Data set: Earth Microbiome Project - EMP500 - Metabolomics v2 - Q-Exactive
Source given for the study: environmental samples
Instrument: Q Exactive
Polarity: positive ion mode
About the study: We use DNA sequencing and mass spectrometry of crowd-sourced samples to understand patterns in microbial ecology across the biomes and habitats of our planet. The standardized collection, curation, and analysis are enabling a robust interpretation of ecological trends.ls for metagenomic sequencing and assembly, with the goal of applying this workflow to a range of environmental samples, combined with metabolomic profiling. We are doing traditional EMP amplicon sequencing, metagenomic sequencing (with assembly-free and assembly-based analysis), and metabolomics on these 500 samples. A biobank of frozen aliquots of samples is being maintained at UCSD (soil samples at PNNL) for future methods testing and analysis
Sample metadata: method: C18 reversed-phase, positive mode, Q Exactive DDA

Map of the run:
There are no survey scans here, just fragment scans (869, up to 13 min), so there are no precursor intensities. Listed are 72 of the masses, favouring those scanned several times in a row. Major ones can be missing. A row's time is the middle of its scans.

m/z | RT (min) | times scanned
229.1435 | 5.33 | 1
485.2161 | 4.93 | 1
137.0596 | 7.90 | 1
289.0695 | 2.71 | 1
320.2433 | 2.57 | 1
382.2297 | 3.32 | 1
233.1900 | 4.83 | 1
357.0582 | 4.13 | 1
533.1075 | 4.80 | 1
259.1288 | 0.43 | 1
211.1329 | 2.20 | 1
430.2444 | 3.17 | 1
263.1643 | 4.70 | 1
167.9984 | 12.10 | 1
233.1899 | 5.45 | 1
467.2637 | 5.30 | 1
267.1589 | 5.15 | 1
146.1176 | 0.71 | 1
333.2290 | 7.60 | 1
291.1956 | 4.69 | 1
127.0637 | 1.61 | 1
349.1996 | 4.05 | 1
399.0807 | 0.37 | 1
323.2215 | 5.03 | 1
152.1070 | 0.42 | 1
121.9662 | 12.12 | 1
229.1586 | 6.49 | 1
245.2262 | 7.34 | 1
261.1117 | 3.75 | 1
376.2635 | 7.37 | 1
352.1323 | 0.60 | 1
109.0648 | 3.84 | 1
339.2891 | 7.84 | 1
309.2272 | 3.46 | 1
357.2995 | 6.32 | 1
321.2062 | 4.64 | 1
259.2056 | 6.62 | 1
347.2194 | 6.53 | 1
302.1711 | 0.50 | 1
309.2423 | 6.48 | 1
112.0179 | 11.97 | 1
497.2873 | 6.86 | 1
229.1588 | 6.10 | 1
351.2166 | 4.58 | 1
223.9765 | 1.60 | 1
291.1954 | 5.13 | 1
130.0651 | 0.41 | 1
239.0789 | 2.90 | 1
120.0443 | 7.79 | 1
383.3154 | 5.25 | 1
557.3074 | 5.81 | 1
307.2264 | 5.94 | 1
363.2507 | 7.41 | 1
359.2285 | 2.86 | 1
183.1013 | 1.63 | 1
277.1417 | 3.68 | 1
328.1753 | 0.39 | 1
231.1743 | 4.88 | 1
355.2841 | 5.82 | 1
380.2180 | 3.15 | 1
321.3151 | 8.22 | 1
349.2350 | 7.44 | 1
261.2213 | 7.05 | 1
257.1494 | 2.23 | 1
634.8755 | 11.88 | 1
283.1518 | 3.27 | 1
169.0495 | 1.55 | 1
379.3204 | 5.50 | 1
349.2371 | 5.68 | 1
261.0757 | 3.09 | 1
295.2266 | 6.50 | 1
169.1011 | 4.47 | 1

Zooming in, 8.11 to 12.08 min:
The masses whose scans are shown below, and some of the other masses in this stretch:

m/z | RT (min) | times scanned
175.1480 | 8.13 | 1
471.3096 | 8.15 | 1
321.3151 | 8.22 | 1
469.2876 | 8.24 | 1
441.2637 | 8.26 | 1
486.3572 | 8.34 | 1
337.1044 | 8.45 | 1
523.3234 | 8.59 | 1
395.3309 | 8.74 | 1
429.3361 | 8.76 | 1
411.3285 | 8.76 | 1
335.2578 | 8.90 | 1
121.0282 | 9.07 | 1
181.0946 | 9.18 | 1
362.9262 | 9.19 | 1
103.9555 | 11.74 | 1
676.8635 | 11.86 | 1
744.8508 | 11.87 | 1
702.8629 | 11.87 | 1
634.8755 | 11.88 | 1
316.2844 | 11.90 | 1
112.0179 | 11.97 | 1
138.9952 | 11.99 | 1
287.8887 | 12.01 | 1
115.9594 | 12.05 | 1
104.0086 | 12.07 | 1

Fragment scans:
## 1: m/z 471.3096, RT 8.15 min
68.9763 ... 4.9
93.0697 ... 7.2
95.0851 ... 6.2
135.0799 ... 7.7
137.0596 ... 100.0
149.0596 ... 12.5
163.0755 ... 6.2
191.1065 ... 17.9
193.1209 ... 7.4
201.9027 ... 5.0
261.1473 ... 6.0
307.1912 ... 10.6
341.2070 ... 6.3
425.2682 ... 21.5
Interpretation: Best ion formula, uncertain: C29H43O5+. (p = 0.78).
Peaks: 93.0697 = C7H9+; 95.0851 = C7H11+; 135.0799 = C9H11O+; 137.0596 = C8H9O2+; 149.0596 = C9H9O2+; 163.0755 = C10H11O2+; 191.1065 = C12H15O2+; 307.1912 = C18H27O4+ (C11H16O lost); 425.2682 = C27H37O4+ (C2H6O lost)

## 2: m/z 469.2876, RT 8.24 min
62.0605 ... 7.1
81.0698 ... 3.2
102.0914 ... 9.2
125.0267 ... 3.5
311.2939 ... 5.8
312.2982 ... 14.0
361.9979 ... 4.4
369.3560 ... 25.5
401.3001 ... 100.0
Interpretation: Small ions: 102.0914 C5H12NO+, 62.0605 C2H8NO+.

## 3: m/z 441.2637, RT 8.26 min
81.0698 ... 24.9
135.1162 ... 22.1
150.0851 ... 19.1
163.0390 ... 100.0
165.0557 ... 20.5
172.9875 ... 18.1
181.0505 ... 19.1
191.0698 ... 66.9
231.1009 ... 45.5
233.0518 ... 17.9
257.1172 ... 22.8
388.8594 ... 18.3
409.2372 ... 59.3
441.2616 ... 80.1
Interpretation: Best ion formula, uncertain: C27H37O5+. (p = 0.79).
Peaks: 81.0698 = C6H9+; 135.1162 = C10H15+; 163.0390 = C9H7O3+; 191.0698 = C11H11O3+; 231.1009 = C14H15O3+; 257.1172 = C16H17O3+ (C11H20O2 lost); 409.2372 = C26H33O4+ (CH4O lost); 441.2616 = C27H37O5+ precursor

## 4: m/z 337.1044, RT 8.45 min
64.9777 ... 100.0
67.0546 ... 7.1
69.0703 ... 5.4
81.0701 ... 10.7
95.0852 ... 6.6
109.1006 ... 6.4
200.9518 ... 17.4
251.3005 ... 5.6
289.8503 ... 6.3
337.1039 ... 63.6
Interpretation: Best ion formula, uncertain: C18H18NaO5+. This spectrum alone may not be enough to confirm it. Much of the strong signal is not assigned to this ion.

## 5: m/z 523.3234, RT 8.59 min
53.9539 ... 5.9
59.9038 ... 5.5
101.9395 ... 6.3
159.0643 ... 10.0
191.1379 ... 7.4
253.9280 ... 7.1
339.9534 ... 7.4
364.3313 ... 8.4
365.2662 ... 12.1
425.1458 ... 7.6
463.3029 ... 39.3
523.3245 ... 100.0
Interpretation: C27H48NaO8+; most likely C27H48O8 as [M+Na]+. No structure assigned. This scan alone may not settle the call. (p = 0.92).
Peaks: 159.0643 = C7H11O4+; 365.2662 = C20H38NaO4+ (C7H10O4 lost); 463.3029 = C25H44NaO6+ (C2H4O2 lost); 523.3245 = C27H48NaO8+ precursor

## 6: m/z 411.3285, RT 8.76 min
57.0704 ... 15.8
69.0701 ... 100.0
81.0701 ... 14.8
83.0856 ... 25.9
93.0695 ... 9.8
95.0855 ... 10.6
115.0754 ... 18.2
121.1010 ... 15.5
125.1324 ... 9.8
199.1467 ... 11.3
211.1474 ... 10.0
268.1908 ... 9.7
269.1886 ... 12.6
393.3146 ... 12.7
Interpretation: Small ions: 125.1324 C9H17+, 115.0754 C6H11O2+, 95.0855 C7H11+, 93.0695 C7H9+, 83.0856 C6H11+, 81.0701 C6H9+, 69.0701 C5H9+.

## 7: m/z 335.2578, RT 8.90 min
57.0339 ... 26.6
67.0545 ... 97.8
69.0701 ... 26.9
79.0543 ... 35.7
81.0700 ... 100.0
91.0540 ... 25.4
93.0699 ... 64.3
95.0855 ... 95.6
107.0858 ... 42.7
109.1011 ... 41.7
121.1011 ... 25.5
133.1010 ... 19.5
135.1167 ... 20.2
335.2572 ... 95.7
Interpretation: A weak lead: MG 18:3, C21H36O4, [M+H-H2O]+. (p = 0.68).
Peaks: 57.0339 = C3H5O+; 67.0545 = C5H7+; 69.0701 = C5H9+; 79.0543 = C6H7+; 81.0700 = C6H9+; 91.0540 = C7H7+; 93.0699 = C7H9+; 95.0855 = C7H11+; 107.0858 = C8H11+; 109.1011 = C8H13+; 135.1167 = C10H15+; 335.2572 = C21H35O3+ precursor

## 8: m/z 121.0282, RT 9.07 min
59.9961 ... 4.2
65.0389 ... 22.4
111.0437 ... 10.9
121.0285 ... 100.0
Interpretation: C7H5O2+; most likely C7H4O2 as [M+H]+. No structure assigned. (p = 0.86).
Peaks: 65.0389 = C5H5+ (C2O2 lost); 121.0285 = C7H5O2+ precursor

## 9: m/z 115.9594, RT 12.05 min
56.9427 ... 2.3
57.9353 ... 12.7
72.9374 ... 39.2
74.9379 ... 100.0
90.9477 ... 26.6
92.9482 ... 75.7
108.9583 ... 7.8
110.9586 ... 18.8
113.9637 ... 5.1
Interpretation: Likely inorganic or metal-containing ion. (p = 0.80)

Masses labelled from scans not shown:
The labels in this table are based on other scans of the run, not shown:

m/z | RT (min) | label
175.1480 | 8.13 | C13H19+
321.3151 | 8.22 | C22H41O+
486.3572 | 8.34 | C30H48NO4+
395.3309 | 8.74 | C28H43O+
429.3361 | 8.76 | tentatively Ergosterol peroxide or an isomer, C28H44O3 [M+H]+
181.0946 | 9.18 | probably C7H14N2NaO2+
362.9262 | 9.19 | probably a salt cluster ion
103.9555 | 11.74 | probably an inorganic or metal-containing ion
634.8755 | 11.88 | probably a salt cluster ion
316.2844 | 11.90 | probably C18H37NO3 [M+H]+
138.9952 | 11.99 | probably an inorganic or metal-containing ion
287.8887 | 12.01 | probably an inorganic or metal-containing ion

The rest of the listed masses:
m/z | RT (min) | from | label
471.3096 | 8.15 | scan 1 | tentatively C29H43O5+
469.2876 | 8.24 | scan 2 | no label
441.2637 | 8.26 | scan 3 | tentatively C27H37O5+
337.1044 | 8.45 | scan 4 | tentatively C18H18NaO5+ (the spectrum may be mixed)
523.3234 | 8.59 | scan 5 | probably C27H48O8 [M+Na]+
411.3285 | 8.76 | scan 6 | no label
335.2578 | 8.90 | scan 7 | tentatively MG 18:3, C21H36O4 [M+H-H2O]+
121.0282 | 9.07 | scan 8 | probably C7H4O2 [M+H]+
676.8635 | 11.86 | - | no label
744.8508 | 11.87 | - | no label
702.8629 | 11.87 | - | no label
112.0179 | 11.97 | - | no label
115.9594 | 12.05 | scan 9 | probably an inorganic or metal-containing ion
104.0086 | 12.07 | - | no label